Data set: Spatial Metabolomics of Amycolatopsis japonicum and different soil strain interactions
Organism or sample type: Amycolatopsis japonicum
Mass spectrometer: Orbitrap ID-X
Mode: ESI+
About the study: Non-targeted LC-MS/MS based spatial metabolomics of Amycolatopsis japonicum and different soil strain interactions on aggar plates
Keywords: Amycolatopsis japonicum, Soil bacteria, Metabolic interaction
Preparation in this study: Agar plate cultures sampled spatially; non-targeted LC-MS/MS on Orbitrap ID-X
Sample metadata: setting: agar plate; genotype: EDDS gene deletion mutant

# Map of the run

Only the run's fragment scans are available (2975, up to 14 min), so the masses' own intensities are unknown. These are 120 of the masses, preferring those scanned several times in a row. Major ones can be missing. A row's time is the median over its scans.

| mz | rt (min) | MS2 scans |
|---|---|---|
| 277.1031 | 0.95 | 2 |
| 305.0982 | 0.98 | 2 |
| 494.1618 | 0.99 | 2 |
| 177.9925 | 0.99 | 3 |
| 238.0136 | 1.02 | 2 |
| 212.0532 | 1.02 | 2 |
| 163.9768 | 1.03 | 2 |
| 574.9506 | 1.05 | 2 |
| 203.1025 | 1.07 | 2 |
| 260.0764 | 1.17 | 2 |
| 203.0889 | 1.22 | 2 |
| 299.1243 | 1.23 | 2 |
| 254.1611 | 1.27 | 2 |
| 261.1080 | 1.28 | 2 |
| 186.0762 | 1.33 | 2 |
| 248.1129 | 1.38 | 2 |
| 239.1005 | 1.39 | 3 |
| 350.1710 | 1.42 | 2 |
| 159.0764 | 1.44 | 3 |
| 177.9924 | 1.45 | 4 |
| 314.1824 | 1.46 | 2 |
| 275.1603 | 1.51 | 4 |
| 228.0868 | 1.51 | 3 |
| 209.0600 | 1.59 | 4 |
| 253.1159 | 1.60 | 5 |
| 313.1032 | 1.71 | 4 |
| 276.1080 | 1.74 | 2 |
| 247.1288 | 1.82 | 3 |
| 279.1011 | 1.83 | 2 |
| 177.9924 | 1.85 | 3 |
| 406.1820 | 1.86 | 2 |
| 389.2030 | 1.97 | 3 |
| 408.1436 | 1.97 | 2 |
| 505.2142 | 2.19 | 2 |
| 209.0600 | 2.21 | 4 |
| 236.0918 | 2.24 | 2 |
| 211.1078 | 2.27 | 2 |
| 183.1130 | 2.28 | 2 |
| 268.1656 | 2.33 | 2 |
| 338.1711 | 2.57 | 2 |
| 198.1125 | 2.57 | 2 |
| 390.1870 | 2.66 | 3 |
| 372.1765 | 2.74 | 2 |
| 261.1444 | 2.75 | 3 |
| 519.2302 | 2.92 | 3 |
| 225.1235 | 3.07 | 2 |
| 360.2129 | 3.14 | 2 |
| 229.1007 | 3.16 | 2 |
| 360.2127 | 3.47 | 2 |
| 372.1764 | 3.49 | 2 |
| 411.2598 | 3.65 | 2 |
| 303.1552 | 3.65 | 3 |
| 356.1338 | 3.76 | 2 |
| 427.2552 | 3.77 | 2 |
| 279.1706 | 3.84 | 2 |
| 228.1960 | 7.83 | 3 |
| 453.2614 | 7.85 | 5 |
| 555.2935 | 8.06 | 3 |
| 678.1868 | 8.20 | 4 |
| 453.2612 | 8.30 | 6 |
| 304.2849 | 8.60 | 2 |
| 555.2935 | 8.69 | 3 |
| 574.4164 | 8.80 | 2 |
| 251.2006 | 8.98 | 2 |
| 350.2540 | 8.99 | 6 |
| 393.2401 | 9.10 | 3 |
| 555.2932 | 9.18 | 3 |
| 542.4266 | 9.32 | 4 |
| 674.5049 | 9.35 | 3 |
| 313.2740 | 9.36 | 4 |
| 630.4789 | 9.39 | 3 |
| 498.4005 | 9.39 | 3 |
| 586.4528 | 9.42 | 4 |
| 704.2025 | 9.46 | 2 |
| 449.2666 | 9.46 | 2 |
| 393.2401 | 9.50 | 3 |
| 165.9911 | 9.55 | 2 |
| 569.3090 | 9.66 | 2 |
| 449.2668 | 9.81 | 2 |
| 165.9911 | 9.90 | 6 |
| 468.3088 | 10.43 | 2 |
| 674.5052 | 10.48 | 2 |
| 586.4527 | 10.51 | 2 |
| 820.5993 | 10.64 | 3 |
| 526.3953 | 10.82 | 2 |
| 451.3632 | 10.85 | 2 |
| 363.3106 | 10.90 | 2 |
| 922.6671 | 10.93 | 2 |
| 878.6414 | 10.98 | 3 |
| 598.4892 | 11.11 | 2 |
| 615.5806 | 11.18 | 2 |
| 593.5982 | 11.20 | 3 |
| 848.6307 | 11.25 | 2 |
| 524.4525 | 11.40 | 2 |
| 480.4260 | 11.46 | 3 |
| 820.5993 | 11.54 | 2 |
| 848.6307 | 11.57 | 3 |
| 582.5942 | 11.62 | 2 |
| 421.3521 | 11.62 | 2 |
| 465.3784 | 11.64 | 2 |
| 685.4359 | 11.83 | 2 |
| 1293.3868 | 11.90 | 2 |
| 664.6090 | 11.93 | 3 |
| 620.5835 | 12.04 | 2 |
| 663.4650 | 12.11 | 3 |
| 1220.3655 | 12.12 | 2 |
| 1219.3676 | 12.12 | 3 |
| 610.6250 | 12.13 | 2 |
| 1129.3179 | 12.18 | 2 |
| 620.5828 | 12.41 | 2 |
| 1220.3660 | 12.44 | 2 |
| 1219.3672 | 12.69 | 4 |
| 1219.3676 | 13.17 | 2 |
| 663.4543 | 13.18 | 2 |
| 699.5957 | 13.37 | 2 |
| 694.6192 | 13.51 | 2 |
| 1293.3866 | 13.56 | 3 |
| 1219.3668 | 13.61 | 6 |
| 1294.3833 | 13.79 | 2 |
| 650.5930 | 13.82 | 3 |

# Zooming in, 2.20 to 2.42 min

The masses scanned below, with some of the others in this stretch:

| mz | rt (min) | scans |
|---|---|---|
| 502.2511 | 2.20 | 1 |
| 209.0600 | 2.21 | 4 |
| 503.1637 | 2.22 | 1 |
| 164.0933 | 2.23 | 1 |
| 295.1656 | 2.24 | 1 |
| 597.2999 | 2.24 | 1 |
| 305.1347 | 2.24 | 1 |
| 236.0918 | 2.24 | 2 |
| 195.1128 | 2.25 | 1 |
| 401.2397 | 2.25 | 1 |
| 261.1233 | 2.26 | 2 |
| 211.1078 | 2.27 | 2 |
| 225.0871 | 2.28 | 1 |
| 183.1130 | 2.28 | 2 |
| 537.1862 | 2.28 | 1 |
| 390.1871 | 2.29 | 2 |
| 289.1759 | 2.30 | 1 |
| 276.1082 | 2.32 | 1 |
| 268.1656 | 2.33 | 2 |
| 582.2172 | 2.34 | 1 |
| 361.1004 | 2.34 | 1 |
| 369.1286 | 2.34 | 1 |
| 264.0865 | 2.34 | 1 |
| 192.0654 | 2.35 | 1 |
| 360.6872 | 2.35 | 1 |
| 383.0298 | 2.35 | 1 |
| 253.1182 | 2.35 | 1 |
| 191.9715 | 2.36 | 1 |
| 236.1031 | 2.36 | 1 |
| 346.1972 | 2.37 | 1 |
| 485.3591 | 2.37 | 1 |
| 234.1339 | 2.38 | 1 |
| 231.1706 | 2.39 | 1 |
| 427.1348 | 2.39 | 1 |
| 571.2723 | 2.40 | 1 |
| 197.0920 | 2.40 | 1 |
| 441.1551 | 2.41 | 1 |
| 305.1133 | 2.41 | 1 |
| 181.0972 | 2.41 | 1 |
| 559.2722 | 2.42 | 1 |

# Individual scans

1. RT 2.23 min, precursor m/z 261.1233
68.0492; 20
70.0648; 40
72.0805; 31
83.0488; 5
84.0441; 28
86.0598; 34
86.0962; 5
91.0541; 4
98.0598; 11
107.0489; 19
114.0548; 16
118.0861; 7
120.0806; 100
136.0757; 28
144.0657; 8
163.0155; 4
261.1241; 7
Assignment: The ion is C14H17N2O3+. Estimated probability 1.00.
Peaks:
  68.0492: C4H6N+
  70.0648: C4H8N+
  72.0805: C4H10N+
  83.0488: C5H7O+
  84.0441: C4H6NO+
  86.0598: C4H8NO+
  86.0962: C5H12N+
  91.0541: C7H7+
  98.0598: C5H8NO+
  107.0489: C7H7O+
  114.0548: C5H8NO2+
  118.0861: C5H12NO2+
  120.0806: C8H10N+
  136.0757: C8H10NO+
  144.0657: C6H10NO3+
  261.1241: precursor

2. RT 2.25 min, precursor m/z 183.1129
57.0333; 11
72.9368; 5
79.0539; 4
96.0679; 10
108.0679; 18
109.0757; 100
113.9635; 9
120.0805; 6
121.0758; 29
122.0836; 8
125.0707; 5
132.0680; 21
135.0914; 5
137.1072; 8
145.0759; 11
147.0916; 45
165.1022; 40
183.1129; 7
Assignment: Ion C9H15N2O2+, likely [M+H]+ of C9H14N2O2; structure open. Estimated probability 0.75.
Peaks:
  57.0333: C3H5O+
  79.0539: C6H7+
  108.0679: C6H8N2+•
  109.0757: C6H9N2+ (C3H6O2 lost)
  120.0805: C8H10N+ (CH5NO2 lost)
  121.0758: C7H9N2+ (C2H6O2 lost)
  125.0707: C6H9N2O+ (C3H6O lost)
  132.0680: C8H8N2+•
  135.0914: C8H11N2+ (CH4O2 lost)
  137.1072: C8H13N2+ (CH2O2 lost)
  147.0916: C9H11N2+ (2 H2O lost)
  165.1022: C9H13N2O+ (H2O lost)
  183.1129: precursor

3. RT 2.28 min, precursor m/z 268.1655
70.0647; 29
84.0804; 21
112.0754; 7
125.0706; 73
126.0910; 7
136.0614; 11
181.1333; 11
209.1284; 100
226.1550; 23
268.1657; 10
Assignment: Ion C13H22N3O3+, likely [M+H]+ of C13H21N3O3; structure open. Estimated probability 0.91.
Peaks:
  70.0647: C4H8N+
  84.0804: C5H10N+
  112.0754: C6H10NO+
  125.0706: C6H9N2O+
  126.0910: C7H12NO+
  181.1333: C10H17N2O+ (C3H5NO2 lost)
  209.1284: C11H17N2O2+ (C2H5NO lost)
  226.1550: C11H20N3O2+ (C2H2O lost)
  268.1657: precursor
Possible structures for C13H21N3O3 [M+H]+ (probability):
  CC(=O)NCCCCC1NC(=O)C2CCCN2C1=O (in silico) (0.21)
  something else (0.79)

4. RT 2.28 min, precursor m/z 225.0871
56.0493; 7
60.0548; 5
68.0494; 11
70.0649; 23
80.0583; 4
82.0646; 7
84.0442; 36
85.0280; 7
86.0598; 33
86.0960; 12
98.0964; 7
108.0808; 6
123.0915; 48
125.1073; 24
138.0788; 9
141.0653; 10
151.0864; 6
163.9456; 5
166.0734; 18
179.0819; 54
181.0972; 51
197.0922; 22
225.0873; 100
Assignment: The ion is C10H13N2O4+. Estimated probability 0.99.
Peaks:
  56.0493: C3H6N+
  68.0494: C4H6N+
  70.0649: C4H8N+
  82.0646: C5H8N+
  84.0442: C4H6NO+
  85.0280: C4H5O2+
  86.0598: C4H8NO+
  108.0808: C7H10N+
  123.0915: C7H11N2+
  125.1073: C7H13N2+ (C3O4 lost)
  138.0788: C7H10N2O+•
  141.0653: C6H9N2O2+ (C4H4O2 lost)
  151.0864: C8H11N2O+ (C2H2O3 lost)
  166.0734: C8H10N2O2+•
  179.0819: C9H11N2O2+ (CH2O2 lost)
  181.0972: C9H13N2O2+ (CO2 lost)
  197.0922: C9H13N2O3+ (CO lost)
  225.0873: precursor

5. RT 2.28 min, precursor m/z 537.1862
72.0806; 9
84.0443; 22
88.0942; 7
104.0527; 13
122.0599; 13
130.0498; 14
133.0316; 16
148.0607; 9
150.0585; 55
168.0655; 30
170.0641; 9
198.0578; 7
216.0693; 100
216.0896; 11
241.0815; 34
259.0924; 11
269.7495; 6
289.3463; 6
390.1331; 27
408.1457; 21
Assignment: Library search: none. Formula: undetermined. Low-mass fragments fit 168.0655 C8H10NO3+, 130.0498 C5H8NO3+, 122.0599 C7H8NO+, 84.0443 C4H6NO+, 72.0806 C4H10N+. Often a marker: 84.0443 (glutamate or glutamine fragment); isomers are possible.

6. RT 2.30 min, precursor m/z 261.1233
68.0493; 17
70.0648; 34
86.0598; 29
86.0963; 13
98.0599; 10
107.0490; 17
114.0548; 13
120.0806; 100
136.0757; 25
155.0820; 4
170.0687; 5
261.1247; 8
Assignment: The ion is C14H17N2O3+. Estimated probability 1.00.
Peaks:
  68.0493: C4H6N+
  70.0648: C4H8N+
  86.0598: C4H8NO+
  86.0963: C5H12N+
  98.0599: C5H8NO+
  107.0490: C7H7O+
  114.0548: C5H8NO2+
  120.0806: C8H10N+
  136.0757: C8H10NO+
  155.0820: C7H11N2O2+
  261.1247: precursor

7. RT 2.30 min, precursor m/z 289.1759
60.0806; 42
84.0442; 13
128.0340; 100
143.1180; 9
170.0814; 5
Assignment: Tentative composition C13H25N2O5+. Estimated probability 0.57.
Peaks:
  60.0806: C3H10N+
  84.0442: C4H6NO+
  128.0340: C5H6NO3+
  143.1180: C7H15N2O+
  170.0814: C8H12NO3+

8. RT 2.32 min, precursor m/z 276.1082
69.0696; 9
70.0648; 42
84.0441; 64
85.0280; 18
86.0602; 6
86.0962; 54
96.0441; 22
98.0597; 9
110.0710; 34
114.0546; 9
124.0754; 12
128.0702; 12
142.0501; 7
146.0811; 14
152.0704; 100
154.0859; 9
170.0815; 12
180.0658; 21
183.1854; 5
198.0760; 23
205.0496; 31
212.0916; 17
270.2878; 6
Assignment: The ion is C11H18NO7+. Estimated probability 1.00. Likely class: Carboxylic acids and derivatives.
Peaks:
  69.0696: C5H9+
  70.0648: C4H8N+
  84.0441: C4H6NO+
  85.0280: C4H5O2+
  86.0602: C4H8NO+
  86.0962: C5H12N+
  96.0441: C5H6NO+
  98.0597: C5H8NO+
  114.0546: C5H8NO2+
  124.0754: C7H10NO+
  128.0702: C6H10NO2+
  142.0501: C6H8NO3+
  146.0811: C6H12NO3+
  152.0704: C8H10NO2+
  154.0859: C8H12NO2+
  170.0815: C8H12NO3+
  180.0658: C9H10NO3+
  198.0760: C9H12NO4+ (C2H6O3 lost)
  205.0496: C11H9O4+
  212.0916: C10H14NO4+ (CH2O2 + H2O lost)

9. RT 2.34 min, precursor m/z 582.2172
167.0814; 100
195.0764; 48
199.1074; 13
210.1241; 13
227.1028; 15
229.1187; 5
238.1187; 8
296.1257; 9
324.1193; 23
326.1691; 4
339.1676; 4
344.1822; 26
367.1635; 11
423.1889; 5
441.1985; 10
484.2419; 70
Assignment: Ion C21H37N5O12P+, likely [M+H]+ of C21H36N5O12P; structure open. Estimated probability 0.93.
Peaks:
  167.0814: C8H11N2O2+
  195.0764: C9H11N2O3+
  199.1074: C9H15N2O3+
  227.1028: C10H15N2O4+
  238.1187: C11H16N3O3+
  339.1676: C13H28N2O6P+
  423.1889: C17H32N2O8P+

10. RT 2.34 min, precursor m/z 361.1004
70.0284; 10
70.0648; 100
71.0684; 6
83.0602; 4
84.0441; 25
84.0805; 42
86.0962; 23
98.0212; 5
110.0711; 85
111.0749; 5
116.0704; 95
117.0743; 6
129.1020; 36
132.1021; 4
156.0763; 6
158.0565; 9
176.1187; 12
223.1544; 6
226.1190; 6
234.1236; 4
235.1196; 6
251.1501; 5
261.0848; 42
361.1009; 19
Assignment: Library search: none. Formula: undetermined. Low-mass fragments fit 156.0763 C6H10N3O2+, 129.1020 C6H13N2O+, 116.0704 C5H10NO2+, 110.0711 C5H8N3+, 86.0962 C5H12N+, 84.0805 C5H10N+, 84.0441 C4H6NO+, 70.0648 C4H8N+, 70.0284 C3H4NO+. Often a marker: 110.0711 (histidine immonium), 86.0962 (leucine or isoleucine immonium), 84.0805 (lysine or pipecolate immonium); isomers are possible.

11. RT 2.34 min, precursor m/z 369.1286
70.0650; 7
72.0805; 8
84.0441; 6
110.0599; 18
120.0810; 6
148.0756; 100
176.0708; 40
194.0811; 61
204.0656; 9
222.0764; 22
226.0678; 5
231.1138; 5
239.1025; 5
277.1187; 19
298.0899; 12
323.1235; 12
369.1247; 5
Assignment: Tentative composition C16H21N2O8+. Estimated probability 0.51.
Peaks:
  70.0650: C4H8N+
  72.0805: C4H10N+
  84.0441: C4H6NO+
  110.0599: C6H8NO+
  120.0810: C8H10N+
  148.0756: C9H10NO+
  176.0708: C10H10NO2+
  194.0811: C10H12NO3+
  204.0656: C11H10NO3+
  222.0764: C11H12NO4+
  239.1025: C11H15N2O4+
  277.1187: C14H17N2O4+ (C2H4O4 lost)
  323.1235: C15H19N2O6+ (CH2O2 lost)
  369.1247: precursor

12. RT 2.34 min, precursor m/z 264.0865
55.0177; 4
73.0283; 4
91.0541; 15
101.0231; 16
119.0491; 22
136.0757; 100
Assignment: Tentative composition C13H14NO5+. Estimated probability 0.86.
Peaks:
  55.0177: C3H3O+
  73.0283: C3H5O2+
  91.0541: C7H7+
  101.0231: C4H5O3+
  119.0491: C8H7O+
  136.0757: C8H10NO+
Possible structures (probability):
  O=C(O)CCC(=O)NC(Cc1ccc(O)cc1)C(=O)O as [M+H-H2O]+ (0.10)
  O=C(O)CCC1=NC(Cc2ccc(O)cc2)C(=O)O1 as [M+H]+ (in silico) (0.05)
  something else (0.85)

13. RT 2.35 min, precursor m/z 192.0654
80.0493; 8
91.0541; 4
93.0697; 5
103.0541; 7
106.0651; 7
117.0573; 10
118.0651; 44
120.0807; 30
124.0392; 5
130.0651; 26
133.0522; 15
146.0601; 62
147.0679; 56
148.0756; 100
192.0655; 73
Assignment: Ion C10H10NO3+, likely [M+H]+ of C10H9NO3; structure open. Estimated probability 0.94.
Peaks:
  80.0493: C5H6N+
  91.0541: C7H7+
  93.0697: C7H9+ (C3HNO3 lost)
  103.0541: C8H7+ (C2H3NO3 lost)
  106.0651: C7H8N+ (C3H2O3 lost)
  118.0651: C8H8N+ (C2H2O3 lost)
  120.0807: C8H10N+ (C2O3 lost)
  124.0392: C6H6NO2+ (C4H4O lost)
  130.0651: C9H8N+ (CH2O3 lost)
  133.0522: C8H7NO+•
  146.0601: C9H8NO+ (CH2O2 lost)
  147.0679: C9H9NO+•
  148.0756: C9H10NO+ (CO2 lost)
  192.0655: precursor

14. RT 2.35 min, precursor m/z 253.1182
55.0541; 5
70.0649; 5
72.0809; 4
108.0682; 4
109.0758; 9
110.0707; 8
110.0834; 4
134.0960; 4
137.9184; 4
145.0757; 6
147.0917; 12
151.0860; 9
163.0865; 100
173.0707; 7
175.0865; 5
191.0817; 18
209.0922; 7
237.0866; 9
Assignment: Ion C12H17N2O4+, likely [M+H]+ of C12H16N2O4; structure open. Estimated probability 0.82.
Peaks:
  55.0541: C4H7+
  70.0649: C4H8N+
  72.0809: C4H10N+
  109.0758: C6H9N2+
  134.0960: C9H12N+
  145.0757: C9H9N2+
  147.0917: C9H11N2+
  151.0860: C8H11N2O+
  163.0865: C9H11N2O+ (C3H6O3 lost)
  173.0707: C10H9N2O+
  175.0865: C10H11N2O+ (C2H6O3 lost)
  191.0817: C10H11N2O2+ (C2H6O2 lost)
  209.0922: C10H13N2O3+ (C2H4O lost)
  237.0866: C11H13N2O4+ (CH4 lost)

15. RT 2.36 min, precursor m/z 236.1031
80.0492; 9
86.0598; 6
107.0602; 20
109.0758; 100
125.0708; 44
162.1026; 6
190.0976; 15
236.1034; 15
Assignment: Ion C11H14N3O3+, likely [M+H]+ of C11H13N3O3; structure open. Estimated probability 0.76.
Peaks:
  80.0492: C5H6N+
  86.0598: C4H8NO+
  107.0602: C6H7N2+
  109.0758: C6H9N2+
  125.0708: C6H9N2O+
  162.1026: C9H12N3+ (C2H2O3 lost)
  190.0976: C10H12N3O+ (CH2O2 lost)
  236.1034: precursor
Possible structures for C11H13N3O3 [M+H]+ (probability):
  Cc1cnc(CN2C(=O)CCC2C(=O)O)cn1 (in silico) (0.14)
  Cc1nccnc1CN1C(=O)CCC1C(=O)O (in silico) (0.03)
  something else (0.83)

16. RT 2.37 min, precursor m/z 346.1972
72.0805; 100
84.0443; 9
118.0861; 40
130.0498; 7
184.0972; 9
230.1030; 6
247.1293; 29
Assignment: Ion C15H28N3O6+, likely [M+H]+ of C15H27N3O6; structure open. Estimated probability 1.00.
Peaks:
  72.0805: C4H10N+
  84.0443: C4H6NO+
  118.0861: C5H12NO2+
  130.0498: C5H8NO3+
  184.0972: C9H14NO3+
  230.1030: C10H16NO5+
  247.1293: C10H19N2O5+ (C5H9NO lost)
Possible structures for C15H27N3O6 [M+H]+ (probability):
  CC(C)C(N)C(=O)NC(CCC(=O)NC(C(=O)O)C(C)C)C(=O)O (in silico) (0.19)
  Val-Glu-Val, CC(C)C(N)C(=O)NC(CCC(=O)O)C(=O)NC(C(=O)O)C(C)C (0.03)
  something else (0.78)

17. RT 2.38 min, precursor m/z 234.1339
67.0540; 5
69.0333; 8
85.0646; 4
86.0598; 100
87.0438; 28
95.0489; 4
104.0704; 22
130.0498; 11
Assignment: Hopantenic acid, C10H19NO5, [M+H]+, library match (level 2). SMILES O=C(NCCCC(=O)O)C(O)C(C)(C)CO.
Peaks:
  67.0540: C5H7+
  69.0333: C4H5O+
  85.0646: C5H9O+
  86.0598: C4H8NO+
  87.0438: C4H7O2+ (*CCCC(=O)O)
  95.0489: C6H7O+
  104.0704: C4H10NO2+ (*NCCCC(=O)O)
  130.0498: C5H8NO3+ (*C(=O)NCCCC(=O)O)

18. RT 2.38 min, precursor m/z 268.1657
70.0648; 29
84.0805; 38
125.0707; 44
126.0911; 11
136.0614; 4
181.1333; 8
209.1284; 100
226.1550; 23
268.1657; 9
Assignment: The ion is C13H22N3O3+. Estimated probability 1.00.
Peaks:
  70.0648: C4H8N+
  84.0805: C5H10N+
  125.0707: C6H9N2O+
  126.0911: C7H12NO+
  181.1333: C10H17N2O+ (C3H5NO2 lost)
  209.1284: C11H17N2O2+ (C2H5NO lost)
  226.1550: C11H20N3O2+ (C2H2O lost)
  268.1657: precursor

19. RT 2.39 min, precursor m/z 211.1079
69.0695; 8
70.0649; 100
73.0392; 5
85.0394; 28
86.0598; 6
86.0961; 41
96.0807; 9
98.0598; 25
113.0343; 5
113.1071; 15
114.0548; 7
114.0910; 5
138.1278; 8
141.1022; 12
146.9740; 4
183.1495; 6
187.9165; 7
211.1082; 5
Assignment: Ion C10H15N2O3+, likely [M+H]+ of C10H14N2O3; structure open. Estimated probability 0.96. Likely class: Carboxylic acids and derivatives.
Peaks:
  69.0695: C5H9+
  70.0649: C4H8N+
  73.0392: C2H5N2O+
  85.0394: C3H5N2O+
  86.0598: C4H8NO+
  86.0961: C5H12N+
  96.0807: C6H10N+
  98.0598: C5H8NO+
  113.0343: C4H5N2O2+ (C6H10O lost)
  113.1071: C6H13N2+ (C4H2O3 lost)
  114.0548: C5H8NO2+ (C5H7NO lost)
  114.0910: C6H12NO+ (C4H3NO2 lost)
  141.1022: C7H13N2O+ (C3H2O2 lost)
  211.1082: precursor
Possible structures for C10H14N2O3 [M+H]+ (probability):
  CC(=O)N1C(=O)C2CCCN2C(=O)C1C (0.06)
  Cyclic-Pro-hyp, O=C1C2CC(O)CN2C(=O)C2CCCN12 (0.04)
  something else (0.90)

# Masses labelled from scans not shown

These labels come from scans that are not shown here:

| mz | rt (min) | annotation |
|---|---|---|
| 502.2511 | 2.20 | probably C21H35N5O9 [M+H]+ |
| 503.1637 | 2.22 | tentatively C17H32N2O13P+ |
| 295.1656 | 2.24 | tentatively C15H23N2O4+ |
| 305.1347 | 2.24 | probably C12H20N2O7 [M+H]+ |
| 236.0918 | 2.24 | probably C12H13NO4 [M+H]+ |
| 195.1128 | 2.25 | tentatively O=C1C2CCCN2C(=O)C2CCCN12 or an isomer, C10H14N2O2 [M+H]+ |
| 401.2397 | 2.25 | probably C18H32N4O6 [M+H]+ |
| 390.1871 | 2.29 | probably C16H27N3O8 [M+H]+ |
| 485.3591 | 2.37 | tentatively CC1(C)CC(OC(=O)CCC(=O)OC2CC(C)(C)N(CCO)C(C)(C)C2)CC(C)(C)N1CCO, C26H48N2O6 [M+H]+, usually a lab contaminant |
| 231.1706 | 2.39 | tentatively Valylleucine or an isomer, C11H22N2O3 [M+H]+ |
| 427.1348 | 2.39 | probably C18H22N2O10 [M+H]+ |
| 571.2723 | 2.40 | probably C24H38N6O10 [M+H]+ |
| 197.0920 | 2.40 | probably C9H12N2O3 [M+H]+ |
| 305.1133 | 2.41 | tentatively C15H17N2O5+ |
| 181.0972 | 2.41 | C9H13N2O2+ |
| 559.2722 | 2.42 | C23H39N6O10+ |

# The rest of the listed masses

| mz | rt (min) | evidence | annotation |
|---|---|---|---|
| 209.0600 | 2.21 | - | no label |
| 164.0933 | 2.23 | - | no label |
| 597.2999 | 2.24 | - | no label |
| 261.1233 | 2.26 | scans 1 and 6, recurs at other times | C14H17N2O3+ (perhaps background, or a peak's tail) |
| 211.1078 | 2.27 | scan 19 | probably C10H14N2O3 [M+H]+ |
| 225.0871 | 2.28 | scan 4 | C10H13N2O4+ |
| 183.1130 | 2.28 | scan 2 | probably C9H14N2O2 [M+H]+ |
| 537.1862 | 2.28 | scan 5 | no label |
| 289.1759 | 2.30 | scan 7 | tentatively C13H25N2O5+ |
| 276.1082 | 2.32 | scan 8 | C11H18NO7+ |
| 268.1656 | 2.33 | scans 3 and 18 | probably C13H21N3O3 [M+H]+ |
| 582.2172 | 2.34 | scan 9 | probably C21H36N5O12P [M+H]+ |
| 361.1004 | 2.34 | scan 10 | no label |
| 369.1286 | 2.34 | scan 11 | tentatively C16H21N2O8+ |
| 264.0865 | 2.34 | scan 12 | tentatively C13H14NO5+ |
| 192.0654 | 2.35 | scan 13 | probably C10H9NO3 [M+H]+ |
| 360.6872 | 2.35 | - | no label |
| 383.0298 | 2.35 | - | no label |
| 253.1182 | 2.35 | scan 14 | probably C12H16N2O4 [M+H]+ |
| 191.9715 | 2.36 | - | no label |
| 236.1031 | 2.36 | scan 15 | probably C11H13N3O3 [M+H]+ |
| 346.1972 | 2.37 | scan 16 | probably C15H27N3O6 [M+H]+ |
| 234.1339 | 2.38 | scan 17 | putatively Hopantenic acid, C10H19NO5 [M+H]+ |
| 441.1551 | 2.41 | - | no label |